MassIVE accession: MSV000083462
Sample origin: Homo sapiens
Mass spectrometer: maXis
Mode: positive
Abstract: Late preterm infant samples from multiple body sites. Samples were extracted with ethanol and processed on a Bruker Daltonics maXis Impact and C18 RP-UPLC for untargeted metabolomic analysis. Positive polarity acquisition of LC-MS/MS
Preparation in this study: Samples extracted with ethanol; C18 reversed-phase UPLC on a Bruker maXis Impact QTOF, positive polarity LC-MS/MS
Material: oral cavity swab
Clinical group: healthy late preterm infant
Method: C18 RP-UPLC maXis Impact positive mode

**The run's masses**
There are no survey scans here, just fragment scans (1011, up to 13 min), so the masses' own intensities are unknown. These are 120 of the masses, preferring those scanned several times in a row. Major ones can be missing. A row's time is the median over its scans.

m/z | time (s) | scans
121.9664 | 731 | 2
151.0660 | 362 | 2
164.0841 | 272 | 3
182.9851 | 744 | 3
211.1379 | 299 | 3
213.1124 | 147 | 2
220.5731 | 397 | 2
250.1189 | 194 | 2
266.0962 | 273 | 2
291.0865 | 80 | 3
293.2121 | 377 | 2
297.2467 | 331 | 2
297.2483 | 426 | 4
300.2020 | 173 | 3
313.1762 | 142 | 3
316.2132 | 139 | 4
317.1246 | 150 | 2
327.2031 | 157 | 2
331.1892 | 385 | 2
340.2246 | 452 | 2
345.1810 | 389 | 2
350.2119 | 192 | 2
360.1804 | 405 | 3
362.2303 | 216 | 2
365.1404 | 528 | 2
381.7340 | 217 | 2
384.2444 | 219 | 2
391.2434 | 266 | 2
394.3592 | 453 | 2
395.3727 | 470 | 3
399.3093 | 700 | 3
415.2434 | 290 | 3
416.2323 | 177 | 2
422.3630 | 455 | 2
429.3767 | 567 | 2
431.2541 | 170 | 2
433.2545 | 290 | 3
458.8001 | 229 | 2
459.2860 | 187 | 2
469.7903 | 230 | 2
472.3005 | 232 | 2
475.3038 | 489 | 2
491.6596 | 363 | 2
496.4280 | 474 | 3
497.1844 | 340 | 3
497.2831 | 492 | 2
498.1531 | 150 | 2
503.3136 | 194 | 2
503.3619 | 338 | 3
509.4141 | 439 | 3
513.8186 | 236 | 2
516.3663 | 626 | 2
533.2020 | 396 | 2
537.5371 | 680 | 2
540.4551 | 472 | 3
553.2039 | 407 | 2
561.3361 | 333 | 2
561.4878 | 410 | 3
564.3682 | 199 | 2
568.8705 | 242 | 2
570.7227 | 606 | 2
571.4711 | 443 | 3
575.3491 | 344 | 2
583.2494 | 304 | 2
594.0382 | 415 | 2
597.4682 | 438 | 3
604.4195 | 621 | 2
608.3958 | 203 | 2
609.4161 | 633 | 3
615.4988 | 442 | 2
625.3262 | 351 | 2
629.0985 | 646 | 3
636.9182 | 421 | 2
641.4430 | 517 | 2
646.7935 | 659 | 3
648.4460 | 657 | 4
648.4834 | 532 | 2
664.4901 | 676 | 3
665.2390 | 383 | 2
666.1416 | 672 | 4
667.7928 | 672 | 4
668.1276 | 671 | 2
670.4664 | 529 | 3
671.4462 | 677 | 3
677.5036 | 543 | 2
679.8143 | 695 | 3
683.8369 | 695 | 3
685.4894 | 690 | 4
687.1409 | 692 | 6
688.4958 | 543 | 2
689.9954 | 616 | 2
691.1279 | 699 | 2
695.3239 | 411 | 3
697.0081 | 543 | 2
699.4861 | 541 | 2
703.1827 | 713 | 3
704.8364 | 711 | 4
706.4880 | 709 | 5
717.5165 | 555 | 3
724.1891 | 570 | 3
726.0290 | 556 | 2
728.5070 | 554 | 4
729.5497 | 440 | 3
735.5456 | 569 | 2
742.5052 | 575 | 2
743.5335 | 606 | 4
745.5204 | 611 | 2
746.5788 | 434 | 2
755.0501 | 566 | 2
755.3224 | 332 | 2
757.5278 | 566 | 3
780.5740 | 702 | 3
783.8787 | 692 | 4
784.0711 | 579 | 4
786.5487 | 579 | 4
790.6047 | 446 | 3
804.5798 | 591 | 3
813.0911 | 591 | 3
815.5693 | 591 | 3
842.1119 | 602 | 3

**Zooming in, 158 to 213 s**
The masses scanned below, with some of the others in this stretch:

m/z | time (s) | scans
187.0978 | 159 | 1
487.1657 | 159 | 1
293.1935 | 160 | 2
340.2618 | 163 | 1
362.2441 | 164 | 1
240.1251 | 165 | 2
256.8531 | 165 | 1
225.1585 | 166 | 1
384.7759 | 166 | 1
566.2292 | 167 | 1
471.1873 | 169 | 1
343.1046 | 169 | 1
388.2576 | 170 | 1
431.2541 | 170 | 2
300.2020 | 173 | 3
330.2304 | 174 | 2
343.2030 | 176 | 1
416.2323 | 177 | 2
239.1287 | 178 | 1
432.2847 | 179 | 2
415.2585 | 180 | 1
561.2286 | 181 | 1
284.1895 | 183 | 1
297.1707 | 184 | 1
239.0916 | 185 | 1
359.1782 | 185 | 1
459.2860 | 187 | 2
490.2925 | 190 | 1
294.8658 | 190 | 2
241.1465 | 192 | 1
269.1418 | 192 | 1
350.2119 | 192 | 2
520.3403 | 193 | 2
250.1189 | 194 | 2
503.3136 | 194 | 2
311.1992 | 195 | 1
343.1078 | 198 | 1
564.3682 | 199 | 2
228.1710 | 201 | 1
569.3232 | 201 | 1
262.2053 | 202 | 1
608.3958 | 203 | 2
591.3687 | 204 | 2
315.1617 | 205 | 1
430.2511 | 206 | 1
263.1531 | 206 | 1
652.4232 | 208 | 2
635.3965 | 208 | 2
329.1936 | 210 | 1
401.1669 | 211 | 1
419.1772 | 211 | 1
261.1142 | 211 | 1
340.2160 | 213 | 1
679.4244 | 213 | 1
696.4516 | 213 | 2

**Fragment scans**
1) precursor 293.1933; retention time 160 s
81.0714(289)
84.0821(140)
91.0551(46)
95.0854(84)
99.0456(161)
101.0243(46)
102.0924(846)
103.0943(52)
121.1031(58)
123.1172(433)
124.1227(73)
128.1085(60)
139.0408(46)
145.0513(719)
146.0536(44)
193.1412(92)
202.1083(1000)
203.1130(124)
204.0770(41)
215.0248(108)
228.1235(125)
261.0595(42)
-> Small ions: 128.1085 C7H14NO+, 123.1172 C9H15+, 84.0821 C5H10N+, 81.0714 C6H9+.

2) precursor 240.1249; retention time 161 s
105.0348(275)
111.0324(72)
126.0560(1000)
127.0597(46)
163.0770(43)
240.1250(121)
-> C12H18NO4+; most likely C12H17NO4 as [M+H]+. No structure assigned.
Peak assignments:
  105.0348 C7H5O+ loss of C5H13NO3
  126.0560 C6H8NO2+ loss of C6H10O2
  163.0770 C10H11O2+ loss of C2H7NO2
  240.1250 C12H18NO4+ (precursor)

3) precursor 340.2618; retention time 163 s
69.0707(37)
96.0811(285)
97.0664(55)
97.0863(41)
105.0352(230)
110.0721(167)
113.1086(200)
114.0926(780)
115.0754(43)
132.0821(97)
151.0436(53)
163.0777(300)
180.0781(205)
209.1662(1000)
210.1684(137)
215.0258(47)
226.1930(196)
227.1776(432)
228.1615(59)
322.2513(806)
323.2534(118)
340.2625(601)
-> Likely O=C1CCCCCNC(=O)CCCCCNC(=O)CCCCCN1 (C18H33N3O3, [M+H]+). Likely class: Lactams.
Peak assignments:
  96.0811 C6H10N+
  97.0664 C6H9O+
  105.0352 C7H5O+
  110.0721 C5H8N3+
  113.1086 C6H13N2+
  114.0926 C6H12NO+
  115.0754 C6H11O2+
  132.0821 C9H10N+
  180.0781 C8H10N3O2+
  209.1662 C12H21N2O+ loss of C6H13NO2
  226.1930 C12H24N3O+ loss of C6H10O2
  227.1776 C12H23N2O2+ loss of C6H11NO
  228.1615 C12H22NO3+ loss of C6H12N2
  322.2513 C18H32N3O2+ loss of H2O
  340.2625 C18H34N3O3+ (precursor)
Possible structures for C18H33N3O3 [M+H]+ (probability):
  O=C1CCCCCNC(=O)CCCCCNC(=O)CCCCCN1 (72%)
  none of these (28%)

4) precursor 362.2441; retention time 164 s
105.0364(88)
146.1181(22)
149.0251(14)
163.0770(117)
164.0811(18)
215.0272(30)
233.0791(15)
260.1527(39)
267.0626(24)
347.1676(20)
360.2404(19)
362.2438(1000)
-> Elutes with scan 3, and together they fit one molecule, C18H33N3O3, as [M+H]+ there and [M+Na]+ here. The ion is then C18H33N3NaO3+.

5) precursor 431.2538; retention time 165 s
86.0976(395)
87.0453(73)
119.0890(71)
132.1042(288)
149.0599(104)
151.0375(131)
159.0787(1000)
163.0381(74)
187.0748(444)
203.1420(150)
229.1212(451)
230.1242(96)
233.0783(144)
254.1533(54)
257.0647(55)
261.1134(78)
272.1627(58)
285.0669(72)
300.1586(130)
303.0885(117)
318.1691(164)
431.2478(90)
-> C19H35N4O7+; most likely C19H34N4O7 as [M+H]+. No structure assigned. A better scan would help confirm this.
Peak assignments:
  86.0976 C5H12N+
  87.0453 C4H7O2+
  149.0599 C9H9O2+
  233.0783 C8H13N2O6+ loss of C11H22N2O
  254.1533 C17H20NO+
  272.1627 C12H22N3O4+ loss of C7H13NO3
  431.2478 C19H35N4O7+ (precursor)

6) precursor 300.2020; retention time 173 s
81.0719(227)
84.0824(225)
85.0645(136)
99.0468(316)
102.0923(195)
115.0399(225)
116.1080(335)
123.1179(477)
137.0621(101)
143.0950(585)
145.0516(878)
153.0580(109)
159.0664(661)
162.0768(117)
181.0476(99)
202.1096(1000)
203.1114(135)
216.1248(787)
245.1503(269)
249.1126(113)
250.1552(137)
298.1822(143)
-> Small ions: 123.1179 C9H15+, 84.0824 C5H10N+.

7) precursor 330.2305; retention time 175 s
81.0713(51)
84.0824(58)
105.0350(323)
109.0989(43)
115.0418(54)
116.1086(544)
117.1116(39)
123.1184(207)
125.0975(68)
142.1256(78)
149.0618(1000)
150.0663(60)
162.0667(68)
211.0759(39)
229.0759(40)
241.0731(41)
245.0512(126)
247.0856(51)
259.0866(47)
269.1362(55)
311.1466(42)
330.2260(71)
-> Candidate ion formulas, none certain: C16H33N3O2P+, score 0.25. Small ions: 125.0975 C8H13O+, 123.1184 C9H15+, 116.1086 C6H14NO+, 84.0824 C5H10N+, 81.0713 C6H9+.

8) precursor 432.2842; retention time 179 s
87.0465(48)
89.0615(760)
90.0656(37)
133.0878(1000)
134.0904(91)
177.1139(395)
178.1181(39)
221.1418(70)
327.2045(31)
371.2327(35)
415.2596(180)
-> Likely Nonaethylene glycol, OCCOCCOCCOCCOCCOCCOCCOCCOCCO (C18H38O10, [M+NH4]+).
Peak assignments:
  89.0615 C4H9O2+ (*CCOCCO)
  133.0878 C6H13O3+ (*CCOCCOCCO)
  177.1139 C8H17O4+ (*CCOCCOCCOCCO)
Possible structures for C18H38O10 [M+NH4]+ (probability):
  Nonaethylene glycol, OCCOCCOCCOCCOCCOCCOCCOCCOCCO (87%)
  none of these (13%)

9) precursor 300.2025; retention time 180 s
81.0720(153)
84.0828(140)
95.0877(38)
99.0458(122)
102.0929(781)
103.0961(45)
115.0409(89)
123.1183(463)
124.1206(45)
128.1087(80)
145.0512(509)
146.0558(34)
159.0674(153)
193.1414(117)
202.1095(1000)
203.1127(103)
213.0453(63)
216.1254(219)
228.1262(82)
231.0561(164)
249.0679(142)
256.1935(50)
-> Reads as magnesium adduct ion (MgC12H31NO4Na+).

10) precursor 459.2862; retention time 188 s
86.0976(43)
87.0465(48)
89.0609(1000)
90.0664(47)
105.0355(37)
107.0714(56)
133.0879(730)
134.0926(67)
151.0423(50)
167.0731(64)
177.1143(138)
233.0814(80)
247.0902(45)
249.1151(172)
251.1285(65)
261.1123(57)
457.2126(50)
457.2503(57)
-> Likely decaethylene glycol, OCCOCCOCCOCCOCCOCCOCCOCCOCCOCCO (C20H42O11, [M+H]+).
Peak assignments:
  89.0609 C4H9O2+ (*CCOCCO)
  107.0714 C4H11O3+ (*OCCOCCO)
  133.0879 C6H13O3+ (*CCOCCOCCO)
  177.1143 C8H17O4+ (*CCOCCOCCOCCO)
  233.0814 C13H13O4+
  249.1151 C14H17O4+
  251.1285 C14H19O4+
Possible structures for C20H42O11 [M+H]+ (probability):
  decaethylene glycol, OCCOCCOCCOCCOCCOCCOCCOCCOCCOCCO (85%)
  none of these (15%)

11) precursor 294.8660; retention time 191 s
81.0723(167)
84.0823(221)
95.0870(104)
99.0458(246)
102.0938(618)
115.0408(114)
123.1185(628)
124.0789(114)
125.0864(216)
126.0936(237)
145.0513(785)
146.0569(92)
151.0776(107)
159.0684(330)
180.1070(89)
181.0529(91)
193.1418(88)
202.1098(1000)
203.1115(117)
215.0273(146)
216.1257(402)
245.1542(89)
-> Small ions: 84.0823 C5H10N+.

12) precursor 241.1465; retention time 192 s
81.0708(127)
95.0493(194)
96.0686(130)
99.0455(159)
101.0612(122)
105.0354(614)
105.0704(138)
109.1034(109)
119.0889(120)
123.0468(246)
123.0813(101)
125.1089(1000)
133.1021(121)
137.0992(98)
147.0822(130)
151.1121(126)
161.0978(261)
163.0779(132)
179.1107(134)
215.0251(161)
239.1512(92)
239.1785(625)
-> Neutral losses: C5H8O4 to 109.1034. Small ions: 133.1021 C10H13+, 125.1089 C7H13N2+, 105.0704 C8H9+, 101.0612 C5H9O2+, 99.0455 C5H7O2+, 81.0708 C6H9+.

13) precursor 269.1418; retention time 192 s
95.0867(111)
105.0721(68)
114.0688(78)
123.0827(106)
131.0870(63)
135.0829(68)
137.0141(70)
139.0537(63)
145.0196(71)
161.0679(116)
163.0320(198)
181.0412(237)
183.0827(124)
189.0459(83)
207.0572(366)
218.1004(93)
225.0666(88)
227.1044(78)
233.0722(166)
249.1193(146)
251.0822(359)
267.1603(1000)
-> C14H21O5+; most likely C14H20O5 as [M+H]+. No structure assigned. Some main peaks are unassigned, so the spectrum may be mixed.

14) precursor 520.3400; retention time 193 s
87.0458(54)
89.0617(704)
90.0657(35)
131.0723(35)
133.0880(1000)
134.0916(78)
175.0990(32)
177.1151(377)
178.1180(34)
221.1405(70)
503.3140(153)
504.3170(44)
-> Neutral losses: NH3 to 503.3140. Small ions: 87.0458 C4H7O2+.

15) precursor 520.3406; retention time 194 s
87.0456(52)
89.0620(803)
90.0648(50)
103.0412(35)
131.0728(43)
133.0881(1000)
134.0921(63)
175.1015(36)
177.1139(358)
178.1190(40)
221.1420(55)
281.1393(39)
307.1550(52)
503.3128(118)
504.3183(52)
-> Neutral losses: NH3 to 503.3128. Small ions: 87.0456 C4H7O2+.

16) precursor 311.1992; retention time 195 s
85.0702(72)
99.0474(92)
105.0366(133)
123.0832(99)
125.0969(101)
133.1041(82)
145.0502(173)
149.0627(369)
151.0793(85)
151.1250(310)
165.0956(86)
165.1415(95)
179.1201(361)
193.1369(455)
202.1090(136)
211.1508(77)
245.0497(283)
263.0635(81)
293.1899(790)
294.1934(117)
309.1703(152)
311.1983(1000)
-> The ion is C16H27N2O4+. A better scan would help confirm this.

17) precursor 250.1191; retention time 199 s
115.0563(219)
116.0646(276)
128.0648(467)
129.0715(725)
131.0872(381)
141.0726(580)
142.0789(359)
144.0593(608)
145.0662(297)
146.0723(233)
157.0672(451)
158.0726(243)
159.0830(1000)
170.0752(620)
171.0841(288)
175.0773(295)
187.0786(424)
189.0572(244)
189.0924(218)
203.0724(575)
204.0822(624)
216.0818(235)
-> Not annotated.

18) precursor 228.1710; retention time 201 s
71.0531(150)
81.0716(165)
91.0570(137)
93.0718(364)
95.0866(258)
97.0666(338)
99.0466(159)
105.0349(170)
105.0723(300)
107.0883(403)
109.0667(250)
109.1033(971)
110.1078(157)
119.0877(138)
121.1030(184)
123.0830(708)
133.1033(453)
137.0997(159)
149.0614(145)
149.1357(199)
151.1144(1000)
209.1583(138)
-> Small ions: 121.1030 C9H13+, 95.0866 C7H11+, 81.0716 C6H9+.

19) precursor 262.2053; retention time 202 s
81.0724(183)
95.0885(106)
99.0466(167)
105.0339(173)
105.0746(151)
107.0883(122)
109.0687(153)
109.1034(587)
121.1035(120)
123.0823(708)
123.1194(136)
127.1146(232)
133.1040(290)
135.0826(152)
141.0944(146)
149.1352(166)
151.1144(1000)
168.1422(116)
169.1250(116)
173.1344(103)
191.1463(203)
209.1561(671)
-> Unassigned.

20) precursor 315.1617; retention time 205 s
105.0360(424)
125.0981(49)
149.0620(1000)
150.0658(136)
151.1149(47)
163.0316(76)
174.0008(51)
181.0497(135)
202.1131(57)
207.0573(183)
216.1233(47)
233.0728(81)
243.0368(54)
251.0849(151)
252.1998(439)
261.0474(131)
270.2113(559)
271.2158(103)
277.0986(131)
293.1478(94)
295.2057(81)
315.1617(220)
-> Tentative composition C19H23O4+. A better scan would help confirm this. Some main peaks are unassigned, so the spectrum may be mixed.

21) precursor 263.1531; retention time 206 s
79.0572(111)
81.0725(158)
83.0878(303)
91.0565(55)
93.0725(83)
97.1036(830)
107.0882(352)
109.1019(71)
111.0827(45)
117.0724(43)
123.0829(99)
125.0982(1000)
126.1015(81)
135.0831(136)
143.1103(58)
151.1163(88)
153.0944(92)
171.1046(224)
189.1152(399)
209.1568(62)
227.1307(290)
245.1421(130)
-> Neutral losses: H2O to 245.1421, 2 H2O to 227.1307. Small ions: 109.1019 C8H13+.

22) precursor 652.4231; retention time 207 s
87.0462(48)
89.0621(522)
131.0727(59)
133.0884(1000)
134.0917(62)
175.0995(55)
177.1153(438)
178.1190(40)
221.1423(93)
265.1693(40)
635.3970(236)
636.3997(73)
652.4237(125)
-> Tentative composition C32H62NO12+. The call may need more than this one scan.

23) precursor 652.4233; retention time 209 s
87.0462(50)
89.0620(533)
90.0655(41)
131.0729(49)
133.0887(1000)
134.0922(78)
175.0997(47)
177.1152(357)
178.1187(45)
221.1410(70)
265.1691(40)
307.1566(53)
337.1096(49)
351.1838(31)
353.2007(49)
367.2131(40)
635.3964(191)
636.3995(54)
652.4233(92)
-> Tentative composition C32H62NO12+. The call may need more than this one scan.
Peak assignments:
  221.1410 C10H21O5+
  307.1566 C17H23O5+
  652.4233 C32H62NO12+ (precursor)

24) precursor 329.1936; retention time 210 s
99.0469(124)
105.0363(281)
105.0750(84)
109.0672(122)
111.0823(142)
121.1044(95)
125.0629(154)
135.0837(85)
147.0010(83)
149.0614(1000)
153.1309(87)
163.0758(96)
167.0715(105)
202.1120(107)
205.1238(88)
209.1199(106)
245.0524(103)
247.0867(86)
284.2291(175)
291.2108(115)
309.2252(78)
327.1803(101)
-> Tentative composition C17H29O6+. The call may need more than this one scan. Some main peaks are unassigned, so the spectrum may be mixed.

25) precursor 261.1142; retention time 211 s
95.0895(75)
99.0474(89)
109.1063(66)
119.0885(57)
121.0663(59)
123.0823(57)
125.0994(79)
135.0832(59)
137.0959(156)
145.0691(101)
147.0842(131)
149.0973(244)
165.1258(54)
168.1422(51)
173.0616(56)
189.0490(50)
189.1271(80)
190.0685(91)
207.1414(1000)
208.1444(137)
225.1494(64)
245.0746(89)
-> Tentative composition C15H17O4+. A better scan would help confirm this. Some main peaks are unassigned, so the spectrum may be mixed.

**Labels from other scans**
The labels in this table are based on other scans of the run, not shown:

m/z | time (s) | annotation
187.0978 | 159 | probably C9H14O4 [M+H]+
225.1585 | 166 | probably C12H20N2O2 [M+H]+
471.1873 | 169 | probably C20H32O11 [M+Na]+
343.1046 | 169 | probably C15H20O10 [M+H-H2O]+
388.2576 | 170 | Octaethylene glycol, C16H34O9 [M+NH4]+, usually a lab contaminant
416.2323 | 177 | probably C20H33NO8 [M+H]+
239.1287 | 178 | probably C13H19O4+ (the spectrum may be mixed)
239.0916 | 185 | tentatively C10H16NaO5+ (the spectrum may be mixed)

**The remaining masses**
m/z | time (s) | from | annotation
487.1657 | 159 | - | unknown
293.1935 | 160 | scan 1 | unknown
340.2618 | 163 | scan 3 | likely O=C1CCCCCNC(=O)CCCCCNC(=O)CCCCCN1, C18H33N3O3 [M+H]+, usually a lab contaminant
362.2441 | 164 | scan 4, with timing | probably [M+Na]+ of the molecule that gives 340.2618 (likely O=C1CCCCCNC(=O)CCCCCNC(=O)CCCCCN1), usually a lab contaminant
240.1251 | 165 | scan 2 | probably C12H17NO4 [M+H]+
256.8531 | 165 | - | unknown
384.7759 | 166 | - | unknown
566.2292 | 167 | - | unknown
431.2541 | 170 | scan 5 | probably C19H34N4O7 [M+H]+
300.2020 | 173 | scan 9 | probably a magnesium adduct ion
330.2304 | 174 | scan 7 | unknown
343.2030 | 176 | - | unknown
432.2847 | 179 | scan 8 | likely Nonaethylene glycol, C18H38O10 [M+NH4]+, usually a lab contaminant
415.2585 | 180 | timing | probably [M+H]+ of the molecule that gives 432.2847 (likely Nonaethylene glycol), usually a lab contaminant
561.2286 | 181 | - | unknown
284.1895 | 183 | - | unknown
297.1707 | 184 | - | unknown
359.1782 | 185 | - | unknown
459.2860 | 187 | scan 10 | likely decaethylene glycol, C20H42O11 [M+H]+, usually a lab contaminant
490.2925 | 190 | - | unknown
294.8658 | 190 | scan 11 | unknown
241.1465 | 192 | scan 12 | unknown
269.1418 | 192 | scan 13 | probably C14H20O5 [M+H]+ (the spectrum may be mixed)
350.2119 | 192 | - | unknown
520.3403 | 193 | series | probably an ethoxylated polymer, in a series 44.026 Da apart in neutral mass
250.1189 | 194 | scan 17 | unknown
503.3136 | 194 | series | probably an ethoxylated polymer, in a series 44.026 Da apart in neutral mass
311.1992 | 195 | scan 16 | probably C16H27N2O4+
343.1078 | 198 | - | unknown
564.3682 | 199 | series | probably an ethoxylated polymer, in a series 44.026 Da apart in neutral mass
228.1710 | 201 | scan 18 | unknown
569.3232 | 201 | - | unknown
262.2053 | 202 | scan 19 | unknown
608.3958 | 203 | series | probably an ethoxylated polymer, in a series 44.026 Da apart in neutral mass
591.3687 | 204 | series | probably an ethoxylated polymer, in a series 44.026 Da apart in neutral mass
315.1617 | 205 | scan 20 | tentatively C19H23O4+ (the spectrum may be mixed)
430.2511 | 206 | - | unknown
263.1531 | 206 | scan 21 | unknown
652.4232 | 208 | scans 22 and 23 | tentatively C32H62NO12+, in a PEG-type series, so probably a contaminant
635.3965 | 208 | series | probably an ethoxylated polymer, in a series 44.026 Da apart in neutral mass
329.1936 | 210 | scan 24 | tentatively C17H29O6+ (the spectrum may be mixed)
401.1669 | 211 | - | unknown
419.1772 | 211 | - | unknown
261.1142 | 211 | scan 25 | tentatively C15H17O4+ (the spectrum may be mixed)
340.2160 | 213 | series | probably an ethoxylated polymer, in a series 44.026 Da apart in neutral mass
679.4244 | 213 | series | probably an ethoxylated polymer, in a series 44.026 Da apart in neutral mass
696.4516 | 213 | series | probably an ethoxylated polymer, in a series 44.026 Da apart in neutral mass

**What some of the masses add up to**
- At 163 s, 2 masses probably come from one molecule, likely O=C1CCCCCNC(=O)CCCCCNC(=O)CCCCCN1 (C18H33N3O3), usually a lab contaminant: 340.2618 [M+H]+ and 362.2441 [M+Na]+.
- At 179 s, 2 masses probably come from one molecule, likely Nonaethylene glycol (C18H38O10), usually a lab contaminant: 432.2847 [M+NH4]+ and 415.2585 [M+H]+.